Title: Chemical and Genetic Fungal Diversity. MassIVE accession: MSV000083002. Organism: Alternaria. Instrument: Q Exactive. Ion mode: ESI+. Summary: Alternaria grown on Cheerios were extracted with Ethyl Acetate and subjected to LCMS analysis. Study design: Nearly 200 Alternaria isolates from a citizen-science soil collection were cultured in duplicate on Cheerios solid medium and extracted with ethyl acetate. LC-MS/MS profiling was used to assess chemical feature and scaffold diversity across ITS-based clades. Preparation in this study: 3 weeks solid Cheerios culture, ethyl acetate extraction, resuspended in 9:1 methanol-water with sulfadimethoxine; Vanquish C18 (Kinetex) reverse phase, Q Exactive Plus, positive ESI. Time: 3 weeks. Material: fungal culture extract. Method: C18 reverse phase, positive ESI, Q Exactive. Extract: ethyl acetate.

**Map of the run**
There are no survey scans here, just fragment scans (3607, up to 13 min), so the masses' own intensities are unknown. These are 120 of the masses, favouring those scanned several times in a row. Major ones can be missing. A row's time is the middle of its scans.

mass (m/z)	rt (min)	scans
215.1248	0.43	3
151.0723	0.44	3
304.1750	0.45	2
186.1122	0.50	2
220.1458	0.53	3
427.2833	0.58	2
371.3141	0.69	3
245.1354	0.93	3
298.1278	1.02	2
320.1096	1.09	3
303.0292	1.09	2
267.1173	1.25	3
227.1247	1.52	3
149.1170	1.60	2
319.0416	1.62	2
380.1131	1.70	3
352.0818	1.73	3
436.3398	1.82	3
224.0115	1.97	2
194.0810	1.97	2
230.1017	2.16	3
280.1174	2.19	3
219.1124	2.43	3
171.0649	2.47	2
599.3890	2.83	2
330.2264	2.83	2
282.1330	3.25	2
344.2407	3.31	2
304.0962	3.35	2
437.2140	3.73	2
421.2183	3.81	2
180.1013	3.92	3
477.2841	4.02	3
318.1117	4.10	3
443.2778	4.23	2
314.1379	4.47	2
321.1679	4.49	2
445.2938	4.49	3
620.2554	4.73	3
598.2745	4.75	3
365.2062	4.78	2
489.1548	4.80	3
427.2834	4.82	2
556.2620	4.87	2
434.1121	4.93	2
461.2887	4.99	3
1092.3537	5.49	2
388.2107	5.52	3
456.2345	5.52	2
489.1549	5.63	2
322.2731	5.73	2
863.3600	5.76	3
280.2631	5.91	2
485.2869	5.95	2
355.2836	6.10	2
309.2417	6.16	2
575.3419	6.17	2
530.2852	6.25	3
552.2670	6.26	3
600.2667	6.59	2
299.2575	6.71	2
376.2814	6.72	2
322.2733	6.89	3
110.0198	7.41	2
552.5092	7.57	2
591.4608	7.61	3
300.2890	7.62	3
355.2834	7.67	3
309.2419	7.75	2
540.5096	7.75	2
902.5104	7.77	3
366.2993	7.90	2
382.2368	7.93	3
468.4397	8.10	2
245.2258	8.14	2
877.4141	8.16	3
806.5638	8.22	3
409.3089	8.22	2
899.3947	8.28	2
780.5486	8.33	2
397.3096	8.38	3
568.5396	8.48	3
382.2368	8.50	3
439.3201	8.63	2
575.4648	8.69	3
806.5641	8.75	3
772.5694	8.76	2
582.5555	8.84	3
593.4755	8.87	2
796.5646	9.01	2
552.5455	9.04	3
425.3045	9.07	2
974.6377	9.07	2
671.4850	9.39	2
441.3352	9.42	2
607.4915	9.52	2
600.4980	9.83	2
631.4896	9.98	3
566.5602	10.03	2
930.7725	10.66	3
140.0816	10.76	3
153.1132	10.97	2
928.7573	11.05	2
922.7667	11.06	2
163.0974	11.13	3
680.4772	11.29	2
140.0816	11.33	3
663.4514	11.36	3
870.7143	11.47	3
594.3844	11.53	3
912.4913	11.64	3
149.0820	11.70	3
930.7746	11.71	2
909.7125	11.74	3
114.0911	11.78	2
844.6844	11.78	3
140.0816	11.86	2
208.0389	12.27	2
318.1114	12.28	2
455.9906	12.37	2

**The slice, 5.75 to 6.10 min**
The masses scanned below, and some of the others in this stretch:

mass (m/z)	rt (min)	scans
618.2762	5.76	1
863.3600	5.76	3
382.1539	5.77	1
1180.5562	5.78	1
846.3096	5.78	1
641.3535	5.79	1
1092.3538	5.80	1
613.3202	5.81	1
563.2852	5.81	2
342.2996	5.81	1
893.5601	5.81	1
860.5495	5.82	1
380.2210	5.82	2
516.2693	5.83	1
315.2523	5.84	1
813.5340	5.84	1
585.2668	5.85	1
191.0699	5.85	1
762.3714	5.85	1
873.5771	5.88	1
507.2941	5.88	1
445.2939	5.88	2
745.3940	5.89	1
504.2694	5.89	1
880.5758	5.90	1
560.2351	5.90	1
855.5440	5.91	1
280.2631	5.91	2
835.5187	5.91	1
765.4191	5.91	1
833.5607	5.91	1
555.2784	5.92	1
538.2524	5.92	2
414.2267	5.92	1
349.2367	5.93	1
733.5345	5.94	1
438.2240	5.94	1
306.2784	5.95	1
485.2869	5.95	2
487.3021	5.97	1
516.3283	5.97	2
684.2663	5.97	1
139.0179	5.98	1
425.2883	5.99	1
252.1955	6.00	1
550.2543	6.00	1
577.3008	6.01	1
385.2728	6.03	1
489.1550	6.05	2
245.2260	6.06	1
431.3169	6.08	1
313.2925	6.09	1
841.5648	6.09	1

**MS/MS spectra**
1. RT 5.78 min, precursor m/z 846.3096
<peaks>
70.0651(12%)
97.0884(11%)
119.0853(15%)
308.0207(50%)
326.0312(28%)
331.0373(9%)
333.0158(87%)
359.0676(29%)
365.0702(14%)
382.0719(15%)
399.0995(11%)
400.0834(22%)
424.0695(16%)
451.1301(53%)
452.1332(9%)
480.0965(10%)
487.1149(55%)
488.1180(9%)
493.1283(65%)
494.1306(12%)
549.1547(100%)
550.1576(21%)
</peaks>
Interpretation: By mass alone: 119.0853 C9H11+, 70.0651 C4H8N+.

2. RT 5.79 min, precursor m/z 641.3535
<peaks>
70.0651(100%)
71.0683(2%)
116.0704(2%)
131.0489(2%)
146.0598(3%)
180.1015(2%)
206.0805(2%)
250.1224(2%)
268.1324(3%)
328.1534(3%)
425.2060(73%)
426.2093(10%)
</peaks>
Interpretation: By mass alone: 70.0651 C4H8N+. Tentative formulas, best first: C34H49N4O8+, score 0.17.

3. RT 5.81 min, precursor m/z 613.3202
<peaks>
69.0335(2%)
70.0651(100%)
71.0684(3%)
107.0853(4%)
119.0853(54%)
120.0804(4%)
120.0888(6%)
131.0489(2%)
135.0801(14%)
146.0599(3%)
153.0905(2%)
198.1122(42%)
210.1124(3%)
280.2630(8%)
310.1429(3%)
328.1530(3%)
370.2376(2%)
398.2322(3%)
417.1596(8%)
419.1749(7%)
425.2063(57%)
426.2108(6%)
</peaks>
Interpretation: By mass alone: 135.0801 C9H11O+, 119.0853 C9H11+, 70.0651 C4H8N+.

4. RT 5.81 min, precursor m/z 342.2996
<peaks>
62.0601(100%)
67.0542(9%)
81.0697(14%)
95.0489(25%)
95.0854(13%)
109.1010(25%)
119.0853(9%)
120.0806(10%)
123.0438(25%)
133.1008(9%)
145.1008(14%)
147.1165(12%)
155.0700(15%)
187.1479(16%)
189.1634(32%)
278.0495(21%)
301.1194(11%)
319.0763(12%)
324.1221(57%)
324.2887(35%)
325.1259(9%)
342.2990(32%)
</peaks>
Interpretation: Ion C20H40NO3+, likely [M+H]+ of C20H39NO3; structure open. Estimated probability 0.96. Likely class: Organonitrogen compounds.
Peak assignments: 62.0601 C2H8NO+ | 67.0542 C5H7+ | 81.0697 C6H9+ | 95.0489 C6H7O+ | 95.0854 C7H11+ | 109.1010 C8H13+ | 119.0853 C9H11+ | 120.0806 C8H10N+ | 123.0438 C7H7O2+ | 133.1008 C10H13+ | 145.1008 C11H13+ | 147.1165 C11H15+ | 155.0700 C8H11O3+ | 187.1479 C14H19+ | 324.2887 C20H38NO2+ (loss of H2O) | 342.2990 C20H40NO3+ precursor

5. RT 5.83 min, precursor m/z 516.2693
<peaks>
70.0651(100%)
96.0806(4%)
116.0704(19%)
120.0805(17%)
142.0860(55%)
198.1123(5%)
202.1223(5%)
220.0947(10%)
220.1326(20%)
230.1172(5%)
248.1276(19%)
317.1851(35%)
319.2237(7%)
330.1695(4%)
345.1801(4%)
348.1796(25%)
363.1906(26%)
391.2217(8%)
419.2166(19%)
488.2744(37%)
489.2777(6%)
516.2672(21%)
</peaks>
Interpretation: Ion C27H38N3O7+, likely [M+H]+ of C27H37N3O7; structure open. Estimated probability 1.00. Likely class: Peptidomimetics.
Peak assignments: 70.0651 C4H8N+ | 96.0806 C6H10N+ | 116.0704 C5H10NO2+ | 120.0805 C8H10N+ | 142.0860 C7H12NO2+ | 198.1123 C10H16NO3+ | 202.1223 C13H16NO+ | 220.1326 C13H18NO2+ | 230.1172 C14H16NO2+ | 248.1276 C14H18NO3+ | 317.1851 C18H25N2O3+ | 330.1695 C19H24NO4+ | 345.1801 C19H25N2O4+ | 348.1796 C19H26NO5+ | 363.1906 C19H27N2O5+ | 391.2217 C21H31N2O5+ | 419.2166 C22H31N2O6+ (loss of C5H7NO) | 488.2744 C26H38N3O6+ (loss of CO) | 516.2672 C27H38N3O7+ precursor
Chance of each structure for C27H37N3O7 [M+H]+: CC1NC(=O)C(C(C)C)OC(=O)C(Cc2ccccc2)NC(=O)C(C(C)C)OC(=O)C2CCCN2C1=O (in silico) (18%) | other (82%)

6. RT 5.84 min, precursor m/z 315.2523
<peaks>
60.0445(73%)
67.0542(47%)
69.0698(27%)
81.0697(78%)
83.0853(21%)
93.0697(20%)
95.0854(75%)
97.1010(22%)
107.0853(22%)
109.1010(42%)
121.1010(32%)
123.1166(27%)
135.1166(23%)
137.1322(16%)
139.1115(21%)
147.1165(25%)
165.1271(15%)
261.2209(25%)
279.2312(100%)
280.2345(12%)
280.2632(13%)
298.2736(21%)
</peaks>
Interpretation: Tentatively the lipid FA 18:1;O2 (C18H34O4, [M+H]+). Estimated probability 0.59.
Peak assignments: 67.0542 C5H7+ | 69.0698 C5H9+ | 81.0697 C6H9+ | 83.0853 C6H11+ | 93.0697 C7H9+ | 95.0854 C7H11+ | 97.1010 C7H13+ | 107.0853 C8H11+ | 109.1010 C8H13+ | 121.1010 C9H13+ | 123.1166 C9H15+ | 135.1166 C10H15+ | 137.1322 C10H17+ | 139.1115 C9H15O+ | 147.1165 C11H15+ | 165.1271 C11H17O+ | 261.2209 C18H29O+ (loss of 3 H2O) | 279.2312 C18H31O2+ (loss of 2 H2O)

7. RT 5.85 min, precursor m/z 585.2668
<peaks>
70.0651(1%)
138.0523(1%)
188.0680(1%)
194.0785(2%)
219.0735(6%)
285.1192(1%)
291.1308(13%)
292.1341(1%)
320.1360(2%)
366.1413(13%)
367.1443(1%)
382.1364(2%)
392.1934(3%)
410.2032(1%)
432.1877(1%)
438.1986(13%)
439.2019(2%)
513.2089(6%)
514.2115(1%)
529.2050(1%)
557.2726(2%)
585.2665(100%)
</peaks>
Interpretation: Ion C31H38N4NaO6+, likely [M+Na]+ of C31H38N4O6; structure open. Estimated probability 0.98.
Peak assignments: 70.0651 C4H8N+ | 138.0523 C5H9NNaO2+ | 194.0785 C8H13NNaO3+ | 219.0735 C9H12N2NaO3+ | 285.1192 C11H17N4O5+ | 291.1308 C13H20N2NaO4+ | 320.1360 C17H19N3NaO2+ | 366.1413 C18H21N3NaO4+ | 382.1364 C18H21N3NaO5+ | 392.1934 C21H27N3NaO3+ | 410.2032 C21H29N3NaO4+ | 438.1986 C22H29N3NaO5+ | 513.2089 C27H30N4NaO5+ (loss of C4H8O) | 529.2050 C27H30N4NaO6+ (loss of C4H8) | 557.2726 C30H38N4NaO5+ (loss of CO) | 585.2665 C31H38N4NaO6+ precursor

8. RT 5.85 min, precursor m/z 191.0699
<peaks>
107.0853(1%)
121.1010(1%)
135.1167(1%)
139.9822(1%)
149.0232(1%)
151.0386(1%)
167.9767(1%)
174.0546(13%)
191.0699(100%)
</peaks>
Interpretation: Probably not a sample metabolite as such: calcium adduct ion, CaC5H15N2O3+. Estimated probability 0.57.

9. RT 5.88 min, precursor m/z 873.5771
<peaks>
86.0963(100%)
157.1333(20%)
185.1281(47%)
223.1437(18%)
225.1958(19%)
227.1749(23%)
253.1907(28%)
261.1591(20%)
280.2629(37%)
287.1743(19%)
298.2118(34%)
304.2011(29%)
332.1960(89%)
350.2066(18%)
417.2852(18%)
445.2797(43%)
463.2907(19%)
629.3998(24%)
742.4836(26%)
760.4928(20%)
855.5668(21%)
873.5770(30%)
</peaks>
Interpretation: Neutral losses: H2O to 855.5668. By mass alone: 157.1333 C8H17N2O+, 86.0963 C5H12N+.

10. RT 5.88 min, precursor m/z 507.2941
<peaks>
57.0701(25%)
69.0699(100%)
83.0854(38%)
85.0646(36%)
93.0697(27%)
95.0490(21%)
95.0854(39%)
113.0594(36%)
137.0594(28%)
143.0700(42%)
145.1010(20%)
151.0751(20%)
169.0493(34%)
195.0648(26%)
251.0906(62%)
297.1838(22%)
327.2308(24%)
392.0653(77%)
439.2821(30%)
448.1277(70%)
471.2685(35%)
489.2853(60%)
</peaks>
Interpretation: Ion C28H43O8+, likely [M+H]+ of C28H42O8; structure open. Estimated probability 0.72.
Peak assignments: 57.0701 C4H9+ | 69.0699 C5H9+ | 83.0854 C6H11+ | 85.0646 C5H9O+ | 93.0697 C7H9+ | 95.0490 C6H7O+ | 95.0854 C7H11+ | 113.0594 C6H9O2+ | 137.0594 C8H9O2+ | 143.0700 C7H11O3+ | 145.1010 C11H13+ | 151.0751 C9H11O2+ | 169.0493 C8H9O4+ | 195.0648 C10H11O4+ | 251.0906 C13H15O5+ | 297.1838 C20H25O2+ | 327.2308 C22H31O2+ | 489.2853 C28H41O7+ (loss of H2O)

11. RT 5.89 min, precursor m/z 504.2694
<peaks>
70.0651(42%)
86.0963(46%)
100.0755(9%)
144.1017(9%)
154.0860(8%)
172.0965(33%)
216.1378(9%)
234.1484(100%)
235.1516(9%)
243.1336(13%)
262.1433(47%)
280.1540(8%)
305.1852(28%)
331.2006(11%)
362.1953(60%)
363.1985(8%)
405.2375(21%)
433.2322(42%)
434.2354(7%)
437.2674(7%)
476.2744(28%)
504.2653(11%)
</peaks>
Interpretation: Ion C26H38N3O7+, likely [M+H]+ of C26H37N3O7; structure open. Estimated probability 0.99. Likely class: Peptidomimetics.
Peak assignments: 70.0651 C4H8N+ | 86.0963 C5H12N+ | 100.0755 C5H10NO+ | 144.1017 C7H14NO2+ | 154.0860 C8H12NO2+ | 172.0965 C8H14NO3+ | 216.1378 C14H18NO+ | 234.1484 C14H20NO2+ | 243.1336 C11H19N2O4+ | 262.1433 C15H20NO3+ | 280.1540 C15H22NO4+ | 305.1852 C17H25N2O3+ | 331.2006 C19H27N2O3+ | 362.1953 C20H28NO5+ | 405.2375 C22H33N2O5+ (loss of C4H5NO2) | 433.2322 C23H33N2O6+ (loss of C3H5NO) | 476.2744 C25H38N3O6+ (loss of CO) | 504.2653 C26H38N3O7+ precursor

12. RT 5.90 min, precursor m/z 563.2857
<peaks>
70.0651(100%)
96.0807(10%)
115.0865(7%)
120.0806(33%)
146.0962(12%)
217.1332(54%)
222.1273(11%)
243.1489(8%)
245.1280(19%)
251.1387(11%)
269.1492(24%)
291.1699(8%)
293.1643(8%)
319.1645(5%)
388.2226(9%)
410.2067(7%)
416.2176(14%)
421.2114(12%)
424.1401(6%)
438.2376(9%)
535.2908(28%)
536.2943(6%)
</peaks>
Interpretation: Appears at about the same time as scan 7, and together they fit one molecule, C31H38N4O6, as [M+Na]+ there and [M+H]+ here. The ion is then C31H39N4O6+.
Peak assignments: 70.0651 C4H8N+ | 96.0807 C6H10N+ | 115.0865 C5H11N2O+ | 120.0806 C8H10N+ | 146.0962 C10H12N+ | 217.1332 C13H17N2O+ | 222.1273 C16H16N+ | 243.1489 C15H19N2O+ | 245.1280 C14H17N2O2+ | 251.1387 C13H19N2O3+ | 269.1492 C13H21N2O4+ | 291.1699 C16H23N2O3+ | 293.1643 C19H21N2O+ | 319.1645 C17H23N2O4+ | 388.2226 C21H30N3O4+ | 410.2067 C23H28N3O4+ | 416.2176 C22H30N3O5+ | 421.2114 C25H29N2O4+ | 438.2376 C25H32N3O4+ | 535.2908 C30H39N4O5+ (loss of CO)
Chance of each structure for C31H38N4O6 [M+H]+: CC1NC(=O)C(C(C)C)OC(=O)C(Cc2ccccc2)NC(=O)C(Cc2ccccc2)NC(=O)C2CCCN2C1=O (in silico) (21%) | COC(=O)CCCCC1NC(=O)C2CCCN2C(=O)C(Cc2ccccc2)NC(=O)C(Cc2ccccc2)NC1=O (3%) | other (76%)

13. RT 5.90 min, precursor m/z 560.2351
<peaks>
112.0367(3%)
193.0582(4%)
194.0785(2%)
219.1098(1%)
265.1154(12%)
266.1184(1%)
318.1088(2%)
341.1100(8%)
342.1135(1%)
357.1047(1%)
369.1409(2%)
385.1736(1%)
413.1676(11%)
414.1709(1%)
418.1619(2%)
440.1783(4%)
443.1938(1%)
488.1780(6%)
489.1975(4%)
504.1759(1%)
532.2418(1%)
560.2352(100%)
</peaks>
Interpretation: Comes out with scan 5, and together they fit one molecule, C27H37N3O7, as [M+H]+ there and [M+2Na-H]+ here. Without that clue: Ion C29H35N3NaO7+, likely [M+Na]+ of C29H35N3O7; structure open. Estimated probability 0.98. Likely class: Peptidomimetics.
Peak assignments: 112.0367 C3H7NNaO2+ | 193.0582 C7H10N2NaO3+ | 194.0785 C8H13NNaO3+ | 219.1098 C10H16N2NaO2+ | 265.1154 C11H18N2NaO4+ | 341.1100 C16H18N2NaO5+ | 357.1047 C16H18N2NaO6+ | 369.1409 C18H22N2NaO5+ | 385.1736 C19H26N2NaO5+ | 413.1676 C20H26N2NaO6+ | 418.1619 C23H25NNaO5+ | 440.1783 C21H27N3NaO6+ | 443.1938 C25H28N2NaO4+ | 488.1780 C25H27N3NaO6+ (loss of C4H8O) | 489.1975 C26H30N2NaO6+ (loss of C3H5NO) | 532.2418 C28H35N3NaO6+ (loss of CO) | 560.2352 C29H35N3NaO7+ precursor

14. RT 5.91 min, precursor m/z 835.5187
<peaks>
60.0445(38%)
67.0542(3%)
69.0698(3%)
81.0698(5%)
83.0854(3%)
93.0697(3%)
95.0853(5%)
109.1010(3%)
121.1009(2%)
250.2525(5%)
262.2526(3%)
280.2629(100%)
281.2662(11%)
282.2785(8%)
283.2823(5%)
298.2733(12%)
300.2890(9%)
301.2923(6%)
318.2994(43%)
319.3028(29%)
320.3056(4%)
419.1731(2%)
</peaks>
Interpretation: By mass alone: 95.0853 C7H11+, 81.0698 C6H9+, 60.0445 C2H6NO+.

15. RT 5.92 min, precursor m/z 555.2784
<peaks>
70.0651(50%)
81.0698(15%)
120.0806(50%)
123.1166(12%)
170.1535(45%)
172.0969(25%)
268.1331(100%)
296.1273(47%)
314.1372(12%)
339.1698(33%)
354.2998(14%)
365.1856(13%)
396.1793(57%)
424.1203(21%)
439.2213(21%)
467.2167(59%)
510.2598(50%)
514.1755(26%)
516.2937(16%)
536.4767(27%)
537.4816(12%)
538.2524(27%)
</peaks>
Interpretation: Ion formula probably C29H39N4O7+. This ion alone may not settle the call. Estimated probability 0.58.
Peak assignments: 70.0651 C4H8N+ | 81.0698 C6H9+ | 120.0806 C8H10N+ | 123.1166 C9H15+ | 170.1535 C10H20NO+ | 172.0969 C8H14NO3+ | 268.1331 C17H18NO2+ | 296.1273 C18H18NO3+ | 314.1372 C18H20NO4+ | 339.1698 C20H23N2O3+ | 365.1856 C22H25N2O3+ | 396.1793 C23H26NO5+ | 439.2213 C25H31N2O5+ | 467.2167 C26H31N2O6+ (loss of C3H8N2O) | 510.2598 C28H36N3O6+ (loss of CH3NO) | 538.2524 C29H36N3O7+ (loss of NH3)

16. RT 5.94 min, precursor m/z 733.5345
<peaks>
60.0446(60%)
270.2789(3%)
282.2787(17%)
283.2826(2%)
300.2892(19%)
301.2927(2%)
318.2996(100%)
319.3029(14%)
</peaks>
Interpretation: Tentative formulas, best first: C42H73N2O8+, score 0.53. Under C42H73N2O8+: assigned product ions: 318.2996 C18H40NO3+, 300.2892 C18H38NO2+, 282.2787 C18H36NO+, 60.0446 C2H6NO+.

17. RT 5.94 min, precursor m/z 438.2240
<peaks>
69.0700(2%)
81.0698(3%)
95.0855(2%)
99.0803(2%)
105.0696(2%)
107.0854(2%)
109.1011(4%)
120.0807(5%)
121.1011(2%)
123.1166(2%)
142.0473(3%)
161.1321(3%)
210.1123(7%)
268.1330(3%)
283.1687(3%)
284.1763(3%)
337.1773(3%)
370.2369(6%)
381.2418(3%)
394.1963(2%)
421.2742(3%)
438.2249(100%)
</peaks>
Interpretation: Ion formula probably C24H33NNaO5+. Estimated probability 0.59.
Peak assignments: 69.0700 C5H9+ | 81.0698 C6H9+ | 95.0855 C7H11+ | 99.0803 C6H11O+ | 105.0696 C8H9+ | 107.0854 C8H11+ | 109.1011 C8H13+ | 120.0807 C8H10N+ | 121.1011 C9H13+ | 123.1166 C9H15+ | 142.0473 C4H9NNaO3+ | 161.1321 C12H17+ | 210.1123 C11H16NO3+ | 268.1330 C17H18NO2+ | 283.1687 C19H23O2+ | 284.1763 C19H24O2+• | 337.1773 C20H26NaO3+ | 370.2369 C23H32NO3+ (loss of CHNaO2) | 438.2249 C24H33NNaO5+ precursor

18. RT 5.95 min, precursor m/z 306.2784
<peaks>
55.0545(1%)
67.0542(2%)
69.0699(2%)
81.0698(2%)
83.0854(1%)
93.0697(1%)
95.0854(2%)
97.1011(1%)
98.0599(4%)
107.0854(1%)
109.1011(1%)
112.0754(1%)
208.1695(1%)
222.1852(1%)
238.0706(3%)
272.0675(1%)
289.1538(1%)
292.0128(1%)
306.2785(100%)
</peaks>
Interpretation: Ion C20H36NO+, likely [M+H]+ of C20H35NO; structure open. Estimated probability 0.71.
Peak assignments: 55.0545 C4H7+ | 67.0542 C5H7+ | 69.0699 C5H9+ | 81.0698 C6H9+ | 83.0854 C6H11+ | 93.0697 C7H9+ | 95.0854 C7H11+ | 97.1011 C7H13+ | 98.0599 C5H8NO+ | 107.0854 C8H11+ | 109.1011 C8H13+ | 112.0754 C6H10NO+ | 208.1695 C13H22NO+ (loss of C7H14) | 222.1852 C14H24NO+ (loss of C6H12) | 306.2785 C20H36NO+ precursor

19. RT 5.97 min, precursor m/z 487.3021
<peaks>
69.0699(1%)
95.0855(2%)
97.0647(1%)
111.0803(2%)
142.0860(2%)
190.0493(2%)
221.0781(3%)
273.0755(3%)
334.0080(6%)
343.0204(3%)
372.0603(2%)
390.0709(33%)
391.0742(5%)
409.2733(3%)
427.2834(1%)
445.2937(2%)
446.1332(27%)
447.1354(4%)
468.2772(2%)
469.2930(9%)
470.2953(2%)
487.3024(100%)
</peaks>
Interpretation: Ion C27H44NaO6+, likely [M+Na]+ of C27H44O6; structure open.

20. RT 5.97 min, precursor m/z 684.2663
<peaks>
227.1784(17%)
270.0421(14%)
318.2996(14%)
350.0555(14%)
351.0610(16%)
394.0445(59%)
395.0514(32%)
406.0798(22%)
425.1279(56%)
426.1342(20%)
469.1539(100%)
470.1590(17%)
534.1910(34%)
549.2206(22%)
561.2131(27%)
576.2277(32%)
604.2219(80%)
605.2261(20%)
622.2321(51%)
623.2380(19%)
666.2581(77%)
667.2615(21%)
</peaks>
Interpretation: Tentative formulas, best first: C39H39N3NaO7+, score 0.50. If right, neutral C39H39N3O7, [M+Na]+. Under C39H39N3NaO7+: assigned ions: 666.2581 C39H37N3NaO6+, 576.2277 C38H30N3O3+, 561.2131 C36H30N2NaO3+, 534.1910 C33H28NO6+, 469.1539 C31H21N2O3+, 425.1279 C29H17N2O2+, 406.0798 C22H13N3NaO4+, 395.0514 C22H12NaO6+, 227.1784 C17H23+.

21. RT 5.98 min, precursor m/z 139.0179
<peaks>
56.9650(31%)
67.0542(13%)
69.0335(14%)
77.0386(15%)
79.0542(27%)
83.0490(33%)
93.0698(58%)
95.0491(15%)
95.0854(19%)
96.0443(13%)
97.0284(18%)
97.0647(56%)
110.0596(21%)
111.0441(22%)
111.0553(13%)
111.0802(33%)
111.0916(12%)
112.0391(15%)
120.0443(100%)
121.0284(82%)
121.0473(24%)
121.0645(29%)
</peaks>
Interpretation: By mass alone: 77.0386 C6H5+.

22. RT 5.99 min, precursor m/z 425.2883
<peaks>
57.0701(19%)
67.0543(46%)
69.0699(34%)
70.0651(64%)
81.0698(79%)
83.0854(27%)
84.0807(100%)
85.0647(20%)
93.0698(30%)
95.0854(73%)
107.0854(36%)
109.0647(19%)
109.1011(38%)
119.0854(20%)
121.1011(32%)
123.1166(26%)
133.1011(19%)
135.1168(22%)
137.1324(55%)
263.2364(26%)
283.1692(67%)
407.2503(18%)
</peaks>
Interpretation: Neutral losses: C6H10O5 to 263.2364. By mass alone: 137.1324 C10H17+, 135.1168 C10H15+, 133.1011 C10H13+, 123.1166 C9H15+, 121.1011 C9H13+, 119.0854 C9H11+, 109.1011 C8H13+, 109.0647 C7H9O+, 107.0854 C8H11+, 95.0854 C7H11+, 93.0698 C7H9+, 85.0647 C5H9O+, 84.0807 C5H10N+, 83.0854 C6H11+, 81.0698 C6H9+, 70.0651 C4H8N+, 69.0699 C5H9+, 67.0543 C5H7+, 57.0701 C4H9+.

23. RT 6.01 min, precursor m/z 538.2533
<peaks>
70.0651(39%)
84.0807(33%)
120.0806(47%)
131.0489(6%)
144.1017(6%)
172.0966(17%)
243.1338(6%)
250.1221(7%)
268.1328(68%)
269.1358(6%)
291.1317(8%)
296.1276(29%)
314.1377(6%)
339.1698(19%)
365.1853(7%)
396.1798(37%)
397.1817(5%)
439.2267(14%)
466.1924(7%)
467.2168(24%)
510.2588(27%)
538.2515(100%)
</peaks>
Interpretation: Ion C29H36N3O7+, likely [M+H]+ of C29H35N3O7; structure open. Estimated probability 0.89. Likely class: Peptidomimetics.
Peak assignments: 70.0651 C4H8N+ | 84.0807 C5H10N+ | 120.0806 C8H10N+ | 131.0489 C9H7O+ | 144.1017 C7H14NO2+ | 172.0966 C8H14NO3+ | 243.1338 C11H19N2O4+ | 250.1221 C17H16NO+ | 268.1328 C17H18NO2+ | 296.1276 C18H18NO3+ | 314.1377 C18H20NO4+ | 339.1698 C20H23N2O3+ | 365.1853 C22H25N2O3+ | 396.1798 C23H26NO5+ | 467.2168 C26H31N2O6+ (loss of C3H5NO) | 510.2588 C28H36N3O6+ (loss of CO) | 538.2515 C29H36N3O7+ precursor
Chance of each structure for C29H35N3O7 [M+H]+: CC1NC(=O)C(C(C)C)OC(=O)C(Cc2ccccc2)NC(=O)C(Cc2ccccc2)OC(=O)C(C)NC1=O (in silico) (18%) | other (82%)

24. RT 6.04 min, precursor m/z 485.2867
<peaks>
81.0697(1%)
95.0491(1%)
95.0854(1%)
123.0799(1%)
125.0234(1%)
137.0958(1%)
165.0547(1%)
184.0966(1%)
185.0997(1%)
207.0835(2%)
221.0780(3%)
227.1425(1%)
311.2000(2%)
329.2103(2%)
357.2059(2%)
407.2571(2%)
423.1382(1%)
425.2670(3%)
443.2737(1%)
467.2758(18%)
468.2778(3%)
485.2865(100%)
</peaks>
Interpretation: Ion C27H42NaO6+, likely [M+Na]+ of C27H42O6; structure open. Estimated probability 0.81.
Peak assignments: 81.0697 C6H9+ | 95.0491 C6H7O+ | 95.0854 C7H11+ | 123.0799 C8H11O+ | 125.0234 C6H5O3+ | 137.0958 C9H13O+ | 165.0547 C9H9O3+ | 221.0780 C10H14NaO4+ | 227.1425 C16H19O+ | 311.2000 C21H27O2+ | 329.2103 C21H29O3+ | 357.2059 C22H29O4+ | 407.2571 C27H35O3+ | 425.2670 C27H37O4+ | 467.2758 C27H40NaO5+ (loss of H2O) | 485.2865 C27H42NaO6+ precursor

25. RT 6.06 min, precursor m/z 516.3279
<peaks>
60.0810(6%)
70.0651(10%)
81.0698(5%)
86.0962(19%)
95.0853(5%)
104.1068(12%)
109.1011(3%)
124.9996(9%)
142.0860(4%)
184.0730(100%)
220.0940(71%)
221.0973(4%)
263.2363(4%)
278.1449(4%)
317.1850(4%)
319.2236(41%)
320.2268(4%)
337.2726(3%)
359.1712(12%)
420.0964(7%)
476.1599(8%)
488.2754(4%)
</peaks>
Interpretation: By mass alone: 104.1068 C5H14NO+, 95.0853 C7H11+, 86.0962 C5H12N+, 81.0698 C6H9+, 70.0651 C4H8N+, 60.0810 C3H10N+.

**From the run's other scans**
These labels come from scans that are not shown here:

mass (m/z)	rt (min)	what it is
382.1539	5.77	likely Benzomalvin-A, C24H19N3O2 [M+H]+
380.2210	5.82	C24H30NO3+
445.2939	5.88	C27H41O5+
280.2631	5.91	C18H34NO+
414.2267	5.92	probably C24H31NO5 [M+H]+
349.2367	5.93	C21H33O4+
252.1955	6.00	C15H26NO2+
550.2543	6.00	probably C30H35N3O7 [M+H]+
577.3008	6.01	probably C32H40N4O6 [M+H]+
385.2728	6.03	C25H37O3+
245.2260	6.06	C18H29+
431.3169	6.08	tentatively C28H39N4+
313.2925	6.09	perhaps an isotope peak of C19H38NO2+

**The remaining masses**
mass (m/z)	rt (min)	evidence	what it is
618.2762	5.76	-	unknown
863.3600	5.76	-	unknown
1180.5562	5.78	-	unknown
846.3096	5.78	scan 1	unknown
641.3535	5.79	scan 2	unknown
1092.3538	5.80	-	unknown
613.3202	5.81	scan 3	unknown
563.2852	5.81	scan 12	probably C31H38N4O6 [M+H]+
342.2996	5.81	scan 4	probably C20H39NO3 [M+H]+
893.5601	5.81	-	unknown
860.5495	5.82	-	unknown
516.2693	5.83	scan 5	probably C27H37N3O7 [M+H]+
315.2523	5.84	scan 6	tentatively FA 18:1;O2, C18H34O4 [M+H]+
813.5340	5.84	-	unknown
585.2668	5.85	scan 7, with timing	probably [M+Na]+ of the molecule that gives 563.2852 (C31H38N4O6)
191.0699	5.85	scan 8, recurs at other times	probably a calcium adduct ion (perhaps background, or a peak's tail)
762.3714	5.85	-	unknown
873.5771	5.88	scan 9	unknown
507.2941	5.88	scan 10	probably C28H42O8 [M+H]+
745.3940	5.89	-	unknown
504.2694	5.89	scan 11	probably C26H37N3O7 [M+H]+
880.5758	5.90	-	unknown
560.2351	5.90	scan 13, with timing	probably C29H35N3O7 [M+Na]+, though it may just be [M+2Na-H]+ of the molecule that gives 516.2693 (C27H37N3O7)
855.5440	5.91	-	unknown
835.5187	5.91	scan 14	unknown
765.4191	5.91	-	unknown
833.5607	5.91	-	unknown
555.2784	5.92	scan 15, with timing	probably [M+NH4]+ of the molecule that gives 538.2524 (C29H35N3O7)
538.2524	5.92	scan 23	probably C29H35N3O7 [M+H]+
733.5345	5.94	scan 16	unknown
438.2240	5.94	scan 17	tentatively C24H33NNaO5+
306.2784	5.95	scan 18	probably C20H35NO [M+H]+
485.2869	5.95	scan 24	probably C27H42O6 [M+Na]+
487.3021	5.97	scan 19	probably C27H44O6 [M+Na]+
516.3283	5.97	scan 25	unknown
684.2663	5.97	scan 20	unknown
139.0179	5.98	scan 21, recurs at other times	unknown (perhaps background, or a peak's tail)
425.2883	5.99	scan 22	unknown
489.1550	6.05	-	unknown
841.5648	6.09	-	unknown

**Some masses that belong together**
- At 5.81 min, 2 masses probably come from one molecule, C31H38N4O6: 563.2852 [M+H]+ and 585.2668 [M+Na]+.
- At 5.92 min, 2 masses probably come from one molecule, C29H35N3O7: 538.2524 [M+H]+ and 555.2784 [M+NH4]+.